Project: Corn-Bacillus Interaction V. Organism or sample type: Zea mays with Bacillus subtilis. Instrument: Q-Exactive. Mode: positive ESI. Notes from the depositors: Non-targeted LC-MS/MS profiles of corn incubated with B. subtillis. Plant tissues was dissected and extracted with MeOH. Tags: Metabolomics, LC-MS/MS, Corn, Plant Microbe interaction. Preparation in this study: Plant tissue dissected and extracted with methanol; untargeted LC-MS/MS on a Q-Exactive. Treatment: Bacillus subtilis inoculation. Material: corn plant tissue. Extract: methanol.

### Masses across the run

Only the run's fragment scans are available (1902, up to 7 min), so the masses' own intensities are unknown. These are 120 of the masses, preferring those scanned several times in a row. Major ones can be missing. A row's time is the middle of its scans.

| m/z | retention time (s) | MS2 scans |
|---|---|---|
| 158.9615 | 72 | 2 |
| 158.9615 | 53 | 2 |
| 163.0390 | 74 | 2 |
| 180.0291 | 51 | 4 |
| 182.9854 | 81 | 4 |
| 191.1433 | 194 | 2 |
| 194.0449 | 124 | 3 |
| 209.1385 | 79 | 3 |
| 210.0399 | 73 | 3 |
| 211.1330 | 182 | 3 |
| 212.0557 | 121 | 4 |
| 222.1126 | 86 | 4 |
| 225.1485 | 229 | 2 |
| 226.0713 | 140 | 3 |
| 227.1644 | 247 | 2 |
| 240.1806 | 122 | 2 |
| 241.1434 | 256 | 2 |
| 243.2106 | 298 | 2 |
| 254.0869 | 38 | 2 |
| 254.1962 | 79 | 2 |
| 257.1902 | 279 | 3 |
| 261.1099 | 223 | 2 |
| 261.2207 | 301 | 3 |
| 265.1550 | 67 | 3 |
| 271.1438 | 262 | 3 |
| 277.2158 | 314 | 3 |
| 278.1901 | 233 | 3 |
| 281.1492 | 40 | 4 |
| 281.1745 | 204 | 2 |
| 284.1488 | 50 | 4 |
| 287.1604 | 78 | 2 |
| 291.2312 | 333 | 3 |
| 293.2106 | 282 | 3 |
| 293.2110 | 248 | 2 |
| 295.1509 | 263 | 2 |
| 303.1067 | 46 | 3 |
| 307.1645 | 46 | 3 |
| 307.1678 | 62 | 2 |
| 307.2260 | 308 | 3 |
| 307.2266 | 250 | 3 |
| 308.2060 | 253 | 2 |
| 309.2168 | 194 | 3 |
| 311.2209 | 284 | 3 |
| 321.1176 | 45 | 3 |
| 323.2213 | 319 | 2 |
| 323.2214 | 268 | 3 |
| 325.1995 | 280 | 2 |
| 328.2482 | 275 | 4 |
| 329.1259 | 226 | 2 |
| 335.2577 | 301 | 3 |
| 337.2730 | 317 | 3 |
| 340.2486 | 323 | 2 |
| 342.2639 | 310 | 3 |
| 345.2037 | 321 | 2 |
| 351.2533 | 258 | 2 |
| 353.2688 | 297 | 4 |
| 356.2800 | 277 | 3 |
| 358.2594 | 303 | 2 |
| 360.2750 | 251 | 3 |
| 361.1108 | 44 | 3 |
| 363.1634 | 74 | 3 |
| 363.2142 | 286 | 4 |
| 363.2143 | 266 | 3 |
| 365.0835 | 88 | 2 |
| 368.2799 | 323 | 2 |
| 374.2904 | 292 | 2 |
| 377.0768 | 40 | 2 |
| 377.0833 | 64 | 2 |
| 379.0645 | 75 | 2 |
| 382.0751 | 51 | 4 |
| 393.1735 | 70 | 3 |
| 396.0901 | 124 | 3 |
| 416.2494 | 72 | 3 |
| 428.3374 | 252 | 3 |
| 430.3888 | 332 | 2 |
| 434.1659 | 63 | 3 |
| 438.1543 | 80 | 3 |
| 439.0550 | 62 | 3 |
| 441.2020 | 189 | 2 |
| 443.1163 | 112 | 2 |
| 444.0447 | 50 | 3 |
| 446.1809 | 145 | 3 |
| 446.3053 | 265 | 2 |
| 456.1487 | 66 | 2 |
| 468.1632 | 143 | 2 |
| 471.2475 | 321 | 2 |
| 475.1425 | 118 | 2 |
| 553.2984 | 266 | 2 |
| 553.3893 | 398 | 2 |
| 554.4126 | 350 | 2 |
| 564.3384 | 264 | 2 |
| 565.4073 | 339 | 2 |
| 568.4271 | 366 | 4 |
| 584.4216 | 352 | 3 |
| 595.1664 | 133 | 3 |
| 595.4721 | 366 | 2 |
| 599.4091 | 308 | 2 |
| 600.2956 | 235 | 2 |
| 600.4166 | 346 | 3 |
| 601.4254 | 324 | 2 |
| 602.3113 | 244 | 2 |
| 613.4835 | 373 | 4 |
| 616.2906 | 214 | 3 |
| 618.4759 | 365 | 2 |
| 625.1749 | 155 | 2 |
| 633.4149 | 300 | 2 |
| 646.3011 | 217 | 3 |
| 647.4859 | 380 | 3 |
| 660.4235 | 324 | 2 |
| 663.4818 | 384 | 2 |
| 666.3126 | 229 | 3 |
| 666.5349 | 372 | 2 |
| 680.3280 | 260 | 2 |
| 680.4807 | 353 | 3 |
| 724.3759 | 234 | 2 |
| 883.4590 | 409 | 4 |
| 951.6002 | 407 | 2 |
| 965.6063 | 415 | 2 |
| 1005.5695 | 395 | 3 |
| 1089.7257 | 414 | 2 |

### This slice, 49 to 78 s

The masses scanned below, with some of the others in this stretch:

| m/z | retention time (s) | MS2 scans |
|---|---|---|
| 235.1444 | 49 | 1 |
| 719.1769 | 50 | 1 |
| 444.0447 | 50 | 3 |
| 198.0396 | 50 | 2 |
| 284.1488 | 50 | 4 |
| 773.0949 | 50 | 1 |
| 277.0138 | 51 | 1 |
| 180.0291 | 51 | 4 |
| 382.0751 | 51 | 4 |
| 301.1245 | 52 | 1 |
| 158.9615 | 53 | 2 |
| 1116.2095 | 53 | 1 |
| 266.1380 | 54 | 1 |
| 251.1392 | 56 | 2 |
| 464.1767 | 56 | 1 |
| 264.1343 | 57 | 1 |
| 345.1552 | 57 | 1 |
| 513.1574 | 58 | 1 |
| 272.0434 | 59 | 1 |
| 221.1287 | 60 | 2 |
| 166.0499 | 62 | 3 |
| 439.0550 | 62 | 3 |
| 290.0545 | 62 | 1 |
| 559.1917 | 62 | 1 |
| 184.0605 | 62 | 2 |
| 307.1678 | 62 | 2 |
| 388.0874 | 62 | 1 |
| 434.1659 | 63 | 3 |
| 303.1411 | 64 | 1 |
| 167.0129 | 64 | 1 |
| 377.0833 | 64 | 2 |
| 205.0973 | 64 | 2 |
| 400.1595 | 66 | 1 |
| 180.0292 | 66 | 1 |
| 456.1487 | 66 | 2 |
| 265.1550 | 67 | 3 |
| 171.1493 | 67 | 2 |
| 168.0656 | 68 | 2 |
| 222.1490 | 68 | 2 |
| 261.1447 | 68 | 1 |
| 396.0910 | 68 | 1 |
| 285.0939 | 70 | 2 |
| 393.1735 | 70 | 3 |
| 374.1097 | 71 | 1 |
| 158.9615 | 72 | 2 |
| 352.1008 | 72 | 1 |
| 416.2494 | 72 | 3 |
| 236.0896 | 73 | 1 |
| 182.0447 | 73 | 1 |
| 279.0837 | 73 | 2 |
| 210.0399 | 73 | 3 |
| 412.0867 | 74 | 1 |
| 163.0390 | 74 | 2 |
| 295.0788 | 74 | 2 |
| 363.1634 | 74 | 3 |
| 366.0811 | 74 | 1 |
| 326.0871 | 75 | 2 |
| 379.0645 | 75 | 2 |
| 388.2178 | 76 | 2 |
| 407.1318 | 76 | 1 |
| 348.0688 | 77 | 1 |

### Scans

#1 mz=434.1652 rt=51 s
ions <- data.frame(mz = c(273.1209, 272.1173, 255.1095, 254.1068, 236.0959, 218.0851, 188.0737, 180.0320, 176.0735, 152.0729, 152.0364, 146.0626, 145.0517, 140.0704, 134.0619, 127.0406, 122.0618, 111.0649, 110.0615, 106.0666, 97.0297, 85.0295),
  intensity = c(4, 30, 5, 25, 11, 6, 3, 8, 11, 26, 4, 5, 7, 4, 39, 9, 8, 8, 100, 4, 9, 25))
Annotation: Composition C18H28NO11+; not identified further. A better scan would help confirm this.

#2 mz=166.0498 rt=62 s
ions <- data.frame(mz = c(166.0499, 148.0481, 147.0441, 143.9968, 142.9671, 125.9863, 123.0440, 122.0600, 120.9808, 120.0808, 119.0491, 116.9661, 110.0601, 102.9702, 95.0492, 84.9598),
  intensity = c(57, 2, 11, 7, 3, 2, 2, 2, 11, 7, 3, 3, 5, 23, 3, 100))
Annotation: Probably not a sample metabolite as such: calcium adduct ion, CaC2H12N3O3+. (p = 0.59)

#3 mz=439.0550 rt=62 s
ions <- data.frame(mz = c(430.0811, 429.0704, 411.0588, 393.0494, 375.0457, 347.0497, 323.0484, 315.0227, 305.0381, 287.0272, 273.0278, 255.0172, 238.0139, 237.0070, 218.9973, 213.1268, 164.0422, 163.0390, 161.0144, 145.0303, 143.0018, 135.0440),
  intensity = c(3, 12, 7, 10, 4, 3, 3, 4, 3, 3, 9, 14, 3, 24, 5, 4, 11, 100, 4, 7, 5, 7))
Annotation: Probably not a sample metabolite as such: calcium adduct ion, CaC17H19O11+. (p = 0.75)

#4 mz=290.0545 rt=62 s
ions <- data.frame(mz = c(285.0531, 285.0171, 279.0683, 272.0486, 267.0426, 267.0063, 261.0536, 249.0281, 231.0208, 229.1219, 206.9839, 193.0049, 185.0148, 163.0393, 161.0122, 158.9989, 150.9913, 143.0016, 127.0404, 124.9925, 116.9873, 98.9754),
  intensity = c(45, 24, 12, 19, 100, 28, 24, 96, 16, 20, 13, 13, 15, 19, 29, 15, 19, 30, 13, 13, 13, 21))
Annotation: Probably not a sample metabolite as such: calcium adduct ion, CaC10H15N2O4Na+. (p = 0.55)

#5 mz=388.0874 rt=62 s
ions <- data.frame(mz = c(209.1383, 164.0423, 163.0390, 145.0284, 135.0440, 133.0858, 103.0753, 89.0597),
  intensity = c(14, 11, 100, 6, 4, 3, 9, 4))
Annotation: Composition C15H18NO11+; not identified further. A better scan would help confirm this. (p = 0.95).
Possible structures for C15H14O11 [M+NH4]+ (probability): 2-O-Caffeoylhydroxycitric acid, O=C(O)CC(O)(C(=O)O)C(OC(=O)C=Cc1ccc(O)c(O)c1)C(=O)O, p=0.11 | something else, p=0.89

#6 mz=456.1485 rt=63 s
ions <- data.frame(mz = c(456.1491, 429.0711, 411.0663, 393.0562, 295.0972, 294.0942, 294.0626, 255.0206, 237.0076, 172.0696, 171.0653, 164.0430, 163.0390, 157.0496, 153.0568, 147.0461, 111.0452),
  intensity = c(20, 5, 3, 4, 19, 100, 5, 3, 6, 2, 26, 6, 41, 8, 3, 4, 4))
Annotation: C18H27NNaO11+; most likely C18H27NO11 as [M+Na]+. No structure assigned. Another ion of the same compound would help confirm this. (p = 0.93)

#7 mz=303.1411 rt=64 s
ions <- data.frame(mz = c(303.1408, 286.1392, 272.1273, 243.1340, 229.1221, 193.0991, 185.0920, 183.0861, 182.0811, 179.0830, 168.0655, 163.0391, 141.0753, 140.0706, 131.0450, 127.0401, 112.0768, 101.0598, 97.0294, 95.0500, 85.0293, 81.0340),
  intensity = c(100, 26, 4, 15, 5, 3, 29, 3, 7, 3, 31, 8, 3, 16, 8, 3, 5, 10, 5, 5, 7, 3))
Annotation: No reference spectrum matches. No formula scored well. Small ions: 97.0294 C5H5O2+, 95.0500 C6H7O+, 85.0293 C4H5O2+, 81.0340 C5H5O+.

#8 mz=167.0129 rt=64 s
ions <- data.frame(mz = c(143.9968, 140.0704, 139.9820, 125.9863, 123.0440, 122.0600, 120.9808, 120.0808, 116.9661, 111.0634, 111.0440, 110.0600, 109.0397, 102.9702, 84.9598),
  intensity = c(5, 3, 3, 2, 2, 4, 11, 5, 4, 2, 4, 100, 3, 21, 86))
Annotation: Probably not a sample metabolite as such: calcium adduct ion, CaC5H7N2O2+. A better scan would help confirm this. (p = 0.76)

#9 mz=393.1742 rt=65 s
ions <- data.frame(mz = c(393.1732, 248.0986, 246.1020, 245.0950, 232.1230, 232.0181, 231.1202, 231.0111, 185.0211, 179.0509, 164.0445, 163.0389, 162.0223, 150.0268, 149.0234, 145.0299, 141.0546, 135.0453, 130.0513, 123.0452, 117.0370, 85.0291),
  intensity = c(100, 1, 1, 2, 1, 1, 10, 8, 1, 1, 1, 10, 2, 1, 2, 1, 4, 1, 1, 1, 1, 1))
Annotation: C15H30NaO10+; most likely C15H30O10 as [M+Na]+. No structure assigned. (p = 0.89) Class: Organooxygen compounds. Another ion of the same compound would help confirm this.

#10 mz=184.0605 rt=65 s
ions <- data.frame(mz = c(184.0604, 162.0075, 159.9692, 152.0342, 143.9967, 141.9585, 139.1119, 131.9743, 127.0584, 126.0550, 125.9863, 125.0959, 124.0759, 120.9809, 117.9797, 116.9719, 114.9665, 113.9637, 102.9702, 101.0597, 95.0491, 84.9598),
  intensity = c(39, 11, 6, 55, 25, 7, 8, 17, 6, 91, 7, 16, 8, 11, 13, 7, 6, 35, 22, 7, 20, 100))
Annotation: C8H10NO4+; most likely C8H9NO4 as [M+H]+. No structure assigned. Some main peaks are unassigned, so the spectrum may be mixed.

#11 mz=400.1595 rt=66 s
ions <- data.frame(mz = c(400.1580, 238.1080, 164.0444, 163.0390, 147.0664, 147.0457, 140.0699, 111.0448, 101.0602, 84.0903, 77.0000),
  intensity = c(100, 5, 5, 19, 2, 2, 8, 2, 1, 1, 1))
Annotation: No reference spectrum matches. No formula scored well. Precursor loses C6H10O5 to 238.1080. Small ions: 111.0448 C6H7O2+, 101.0602 C5H9O2+.

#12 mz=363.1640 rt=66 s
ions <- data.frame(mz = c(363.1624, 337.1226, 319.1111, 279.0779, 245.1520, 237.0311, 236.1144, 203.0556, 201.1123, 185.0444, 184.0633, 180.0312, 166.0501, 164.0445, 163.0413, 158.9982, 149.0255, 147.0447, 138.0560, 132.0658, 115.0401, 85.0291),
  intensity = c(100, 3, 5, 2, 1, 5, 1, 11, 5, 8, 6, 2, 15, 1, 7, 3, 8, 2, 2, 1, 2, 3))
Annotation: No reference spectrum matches. No formula scored well. Precursor loses C6H10O5 to 201.1123. Small ions: 132.0658 C5H10NO3+, 85.0291 C4H5O2+.

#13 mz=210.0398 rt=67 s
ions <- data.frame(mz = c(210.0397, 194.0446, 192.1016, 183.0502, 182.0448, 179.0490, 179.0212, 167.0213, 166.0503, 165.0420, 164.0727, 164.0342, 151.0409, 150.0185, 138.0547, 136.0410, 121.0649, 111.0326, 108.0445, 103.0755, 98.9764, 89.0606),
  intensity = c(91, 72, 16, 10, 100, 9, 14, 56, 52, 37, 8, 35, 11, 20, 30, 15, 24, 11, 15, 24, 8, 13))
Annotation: Ion formula probably C9H8NO5+. (p = 0.76)

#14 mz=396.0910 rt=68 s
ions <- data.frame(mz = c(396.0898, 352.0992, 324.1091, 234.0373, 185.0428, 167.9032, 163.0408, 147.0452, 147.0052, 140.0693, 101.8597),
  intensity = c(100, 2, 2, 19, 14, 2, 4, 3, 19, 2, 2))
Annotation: Likely DIMBOA + O-Hex, COc1ccc2c(c1)OC(OC1OC(CO)C(O)C(O)C1O)C(=O)N2O or a close isomer (C15H19NO10, [M+Na]+). (p = 0.74).
Possible structures for C15H19NO10 [M+Na]+ (probability): DIMBOA + O-Hex, COc1ccc2c(c1)OC(OC1OC(CO)C(O)C(O)C1O)C(=O)N2O, p=0.33 | O=C1C(OC2OC(CO)C(O)C(O)C2O)Oc2cc(CO)ccc2N1O, p=0.05 | COC(=O)CC(C=CC(=O)O)=C(C#N)OC1OC(CO)C(O)C(O)C1O, p=0.03 | something else, p=0.59

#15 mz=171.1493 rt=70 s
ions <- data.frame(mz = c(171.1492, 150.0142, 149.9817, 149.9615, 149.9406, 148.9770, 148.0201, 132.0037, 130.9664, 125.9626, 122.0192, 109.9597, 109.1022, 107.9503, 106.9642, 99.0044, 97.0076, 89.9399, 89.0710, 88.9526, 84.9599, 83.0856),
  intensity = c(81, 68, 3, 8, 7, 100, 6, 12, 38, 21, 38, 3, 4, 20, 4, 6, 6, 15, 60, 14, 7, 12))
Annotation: Ion formula probably C9H19N2O+. A better scan would help confirm this. Some main peaks are unassigned, so the spectrum may be mixed.

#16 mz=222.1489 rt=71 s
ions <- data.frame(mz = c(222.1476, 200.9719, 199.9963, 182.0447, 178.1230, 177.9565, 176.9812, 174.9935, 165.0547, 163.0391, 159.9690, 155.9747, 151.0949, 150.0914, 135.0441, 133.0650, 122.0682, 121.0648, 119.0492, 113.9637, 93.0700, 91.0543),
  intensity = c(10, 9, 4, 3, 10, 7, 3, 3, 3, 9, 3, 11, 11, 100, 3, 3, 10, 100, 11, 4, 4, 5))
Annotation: Composition C13H20NO2+; not identified further. (p = 1.00)

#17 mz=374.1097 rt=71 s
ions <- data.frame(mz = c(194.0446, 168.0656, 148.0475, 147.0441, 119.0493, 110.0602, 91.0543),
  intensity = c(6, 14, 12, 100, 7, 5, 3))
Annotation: Comes out with scan 14, and the two masses fit one molecule, C15H19NO10, as [M+Na]+ there and [M+H]+ here. [M+H]+ of C15H19NO10; a weak lead is DIMBOA + O-Hex, COc1ccc2c(c1)OC(OC1OC(CO)C(O)C(O)C1O)C(=O)N2O or something close to it. A better scan would help confirm this. (p = 0.54)

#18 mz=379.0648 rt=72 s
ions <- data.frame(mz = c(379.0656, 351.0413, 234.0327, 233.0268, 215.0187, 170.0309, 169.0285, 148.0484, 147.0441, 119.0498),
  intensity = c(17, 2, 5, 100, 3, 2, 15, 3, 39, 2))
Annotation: Tentatively Coumaroyl + C6H9O8, O=C(C=Cc1ccc(O)cc1)OC(C(=O)O)C(O)C(O)C(O)C(=O)O (C15H16O10, [M+Na]+). (p = 0.65).
Possible structures for C15H16O10 [M+Na]+ (probability): Coumaroyl + C6H9O8, O=C(C=Cc1ccc(O)cc1)OC(C(=O)O)C(O)C(O)C(O)C(=O)O, p=0.65 | something else, p=0.35

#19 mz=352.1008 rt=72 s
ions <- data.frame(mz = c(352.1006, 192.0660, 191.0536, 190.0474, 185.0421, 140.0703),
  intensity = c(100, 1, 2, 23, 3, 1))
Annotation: C14H19NNaO8+; most likely C14H19NO8 as [M+Na]+. No structure assigned. (p = 0.71).
Possible structures for C14H19NO8 [M+Na]+ (probability): Lithospermoside, N#CC=C1C=CC(O)C(O)C1OC1OC(CO)C(O)C(O)C1O, p=0.10 | something else, p=0.90

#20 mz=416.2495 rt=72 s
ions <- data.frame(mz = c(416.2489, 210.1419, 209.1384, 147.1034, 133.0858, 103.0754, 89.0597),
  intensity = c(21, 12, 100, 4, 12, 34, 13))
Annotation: Ion formula probably C17H38NO10+. The call may need more than this one scan. (p = 0.76)

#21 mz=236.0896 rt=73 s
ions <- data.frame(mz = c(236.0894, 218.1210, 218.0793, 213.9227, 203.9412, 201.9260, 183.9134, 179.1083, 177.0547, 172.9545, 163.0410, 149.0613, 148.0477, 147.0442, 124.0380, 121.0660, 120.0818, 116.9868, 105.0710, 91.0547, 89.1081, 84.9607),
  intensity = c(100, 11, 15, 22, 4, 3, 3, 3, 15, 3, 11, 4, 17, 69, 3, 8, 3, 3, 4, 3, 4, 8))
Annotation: Ion formula probably C10H15NNaO4+. Another ion of the same compound would help confirm this. (p = 0.68)

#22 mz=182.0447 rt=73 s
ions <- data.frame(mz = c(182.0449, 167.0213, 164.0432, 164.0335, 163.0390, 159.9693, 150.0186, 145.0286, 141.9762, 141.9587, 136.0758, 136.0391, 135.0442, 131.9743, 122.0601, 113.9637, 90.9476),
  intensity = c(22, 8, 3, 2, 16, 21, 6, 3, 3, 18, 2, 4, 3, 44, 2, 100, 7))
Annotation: Composition C8H8NO4+; not identified further. A better scan would help confirm this. Some main peaks are unassigned, so the spectrum may be mixed.

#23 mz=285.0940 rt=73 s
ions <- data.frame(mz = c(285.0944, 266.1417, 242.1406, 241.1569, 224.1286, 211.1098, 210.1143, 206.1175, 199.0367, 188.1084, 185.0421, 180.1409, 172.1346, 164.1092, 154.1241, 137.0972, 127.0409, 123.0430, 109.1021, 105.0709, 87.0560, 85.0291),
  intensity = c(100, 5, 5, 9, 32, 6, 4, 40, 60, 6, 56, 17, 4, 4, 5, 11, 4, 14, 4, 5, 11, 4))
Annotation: C11H18NaO7+; most likely C11H18O7 as [M+Na]+. No structure assigned. A better scan would help confirm this. (p = 0.82)

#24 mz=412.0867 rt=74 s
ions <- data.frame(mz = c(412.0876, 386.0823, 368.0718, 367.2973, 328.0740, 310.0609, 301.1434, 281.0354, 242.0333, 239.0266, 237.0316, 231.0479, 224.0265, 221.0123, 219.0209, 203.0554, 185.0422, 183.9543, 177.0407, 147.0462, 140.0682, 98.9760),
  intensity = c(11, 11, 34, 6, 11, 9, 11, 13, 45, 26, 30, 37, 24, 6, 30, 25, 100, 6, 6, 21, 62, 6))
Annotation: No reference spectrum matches. No formula scored well.

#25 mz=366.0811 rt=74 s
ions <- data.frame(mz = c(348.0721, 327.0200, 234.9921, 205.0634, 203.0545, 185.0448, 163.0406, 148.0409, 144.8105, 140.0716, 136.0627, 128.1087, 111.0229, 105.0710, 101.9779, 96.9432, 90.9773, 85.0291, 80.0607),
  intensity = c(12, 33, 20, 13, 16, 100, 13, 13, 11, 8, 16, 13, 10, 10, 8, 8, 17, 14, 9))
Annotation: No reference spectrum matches. No formula scored well. Precursor loses H2O to 348.0721. Small ions: 140.0716 C7H10NO2+, 85.0291 C4H5O2+.

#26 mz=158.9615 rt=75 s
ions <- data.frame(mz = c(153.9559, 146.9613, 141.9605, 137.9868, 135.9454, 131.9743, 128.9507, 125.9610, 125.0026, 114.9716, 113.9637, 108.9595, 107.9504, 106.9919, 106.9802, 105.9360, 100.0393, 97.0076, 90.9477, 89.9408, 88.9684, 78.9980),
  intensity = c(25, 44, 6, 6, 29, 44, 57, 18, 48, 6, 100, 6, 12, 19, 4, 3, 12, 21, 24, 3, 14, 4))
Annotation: Reads as salt cluster ion. (p = 0.80)

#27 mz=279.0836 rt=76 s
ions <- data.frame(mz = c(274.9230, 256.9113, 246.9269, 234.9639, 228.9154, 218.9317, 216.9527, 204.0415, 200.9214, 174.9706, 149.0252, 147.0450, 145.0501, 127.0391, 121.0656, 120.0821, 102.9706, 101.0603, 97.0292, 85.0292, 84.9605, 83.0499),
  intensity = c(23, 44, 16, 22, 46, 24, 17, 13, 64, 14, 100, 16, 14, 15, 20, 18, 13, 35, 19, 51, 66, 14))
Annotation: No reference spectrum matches. No formula scored well. Small ions: 121.0656 C8H9O+, 101.0603 C5H9O2+, 97.0292 C5H5O2+, 85.0292 C4H5O2+, 83.0499 C5H7O+.

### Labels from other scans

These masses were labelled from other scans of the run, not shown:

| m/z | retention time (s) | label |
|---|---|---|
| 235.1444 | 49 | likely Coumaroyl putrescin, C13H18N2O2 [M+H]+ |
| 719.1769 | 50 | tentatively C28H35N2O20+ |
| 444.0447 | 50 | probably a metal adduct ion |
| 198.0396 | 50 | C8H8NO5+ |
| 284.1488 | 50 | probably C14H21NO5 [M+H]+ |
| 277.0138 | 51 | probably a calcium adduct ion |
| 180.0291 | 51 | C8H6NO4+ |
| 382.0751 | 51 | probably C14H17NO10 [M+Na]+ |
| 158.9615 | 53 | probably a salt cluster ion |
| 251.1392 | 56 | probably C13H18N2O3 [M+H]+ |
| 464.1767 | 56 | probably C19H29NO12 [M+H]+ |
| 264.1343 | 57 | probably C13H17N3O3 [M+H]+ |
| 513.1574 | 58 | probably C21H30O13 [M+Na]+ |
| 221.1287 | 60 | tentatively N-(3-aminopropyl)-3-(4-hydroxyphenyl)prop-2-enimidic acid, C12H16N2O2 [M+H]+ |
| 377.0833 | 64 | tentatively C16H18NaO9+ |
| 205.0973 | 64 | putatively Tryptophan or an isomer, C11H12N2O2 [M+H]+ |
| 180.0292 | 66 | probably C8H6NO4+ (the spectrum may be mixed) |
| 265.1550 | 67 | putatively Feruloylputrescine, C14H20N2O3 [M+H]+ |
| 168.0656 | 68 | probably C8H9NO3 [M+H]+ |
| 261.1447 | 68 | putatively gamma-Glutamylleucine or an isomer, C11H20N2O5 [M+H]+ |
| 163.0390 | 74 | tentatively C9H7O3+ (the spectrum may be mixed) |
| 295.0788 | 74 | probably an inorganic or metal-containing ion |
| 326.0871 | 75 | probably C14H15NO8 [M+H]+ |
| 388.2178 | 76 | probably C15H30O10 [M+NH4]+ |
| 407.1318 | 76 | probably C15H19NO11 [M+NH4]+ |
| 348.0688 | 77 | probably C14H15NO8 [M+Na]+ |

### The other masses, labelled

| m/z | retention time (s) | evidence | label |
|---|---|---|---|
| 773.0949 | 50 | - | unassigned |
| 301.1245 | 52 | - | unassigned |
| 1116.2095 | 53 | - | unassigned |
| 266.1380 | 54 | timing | probably [M+H-H2O]+ of the molecule that gives 284.1488 (C14H21NO5) |
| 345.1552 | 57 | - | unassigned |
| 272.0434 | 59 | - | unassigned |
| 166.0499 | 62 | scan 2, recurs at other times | probably a calcium adduct ion (perhaps background, or a peak's tail) |
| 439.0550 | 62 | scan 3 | probably a calcium adduct ion |
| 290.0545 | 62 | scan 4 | probably a calcium adduct ion |
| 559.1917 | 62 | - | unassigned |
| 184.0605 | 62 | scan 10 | probably C8H9NO4 [M+H]+ (the spectrum may be mixed) |
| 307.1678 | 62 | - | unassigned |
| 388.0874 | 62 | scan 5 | probably C15H18NO11+ |
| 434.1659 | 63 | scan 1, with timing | probably [M+H]+ of the molecule that gives 456.1487 (C18H27NO11) |
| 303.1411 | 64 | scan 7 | unassigned |
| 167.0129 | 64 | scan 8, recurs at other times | probably a calcium adduct ion (perhaps background, or a peak's tail) |
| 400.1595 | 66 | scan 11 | unassigned |
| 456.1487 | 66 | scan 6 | probably C18H27NO11 [M+Na]+ |
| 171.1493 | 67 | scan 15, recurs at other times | tentatively C9H19N2O+ (the spectrum may be mixed) (perhaps background, or a peak's tail) |
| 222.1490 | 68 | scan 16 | C13H20NO2+ |
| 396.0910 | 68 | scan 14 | likely DIMBOA + O-Hex or an isomer, C15H19NO10 [M+Na]+ |
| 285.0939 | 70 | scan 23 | probably C11H18O7 [M+Na]+ |
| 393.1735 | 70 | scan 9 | probably C15H30O10 [M+Na]+ |
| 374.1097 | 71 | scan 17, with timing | probably [M+H]+ of the molecule that gives 396.0910 (likely DIMBOA + O-Hex or an isomer) |
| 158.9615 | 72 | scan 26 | probably a salt cluster ion |
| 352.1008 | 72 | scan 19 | probably C14H19NO8 [M+Na]+ |
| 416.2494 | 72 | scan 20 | tentatively C17H38NO10+ |
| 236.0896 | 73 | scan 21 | tentatively C10H15NNaO4+ |
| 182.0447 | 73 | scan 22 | probably C8H8NO4+ (the spectrum may be mixed) |
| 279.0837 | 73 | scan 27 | unassigned |
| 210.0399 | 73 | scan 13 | tentatively C9H8NO5+ |
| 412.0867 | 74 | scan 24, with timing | probably [M+Na]+ of the molecule that gives 407.1318 (C15H19NO11) |
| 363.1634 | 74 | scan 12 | unassigned |
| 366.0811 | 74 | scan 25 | unassigned |
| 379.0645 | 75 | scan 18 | tentatively Coumaroyl + C6H9O8, C15H16O10 [M+Na]+ |

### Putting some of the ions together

- At 50 s, 2 masses probably come from one molecule, C14H21NO5: 284.1488 [M+H]+ and 266.1380 [M+H-H2O]+.
- At 66 s, 2 masses probably come from one molecule, C18H27NO11: 456.1487 [M+Na]+ and 434.1659 [M+H]+.
- At 68 s, 2 masses probably come from one molecule, likely DIMBOA + O-Hex or an isomer (C15H19NO10): 396.0910 [M+Na]+ and 374.1097 [M+H]+.
- At 76 s, 2 masses probably come from one molecule, C15H19NO11: 407.1318 [M+NH4]+ and 412.0867 [M+Na]+.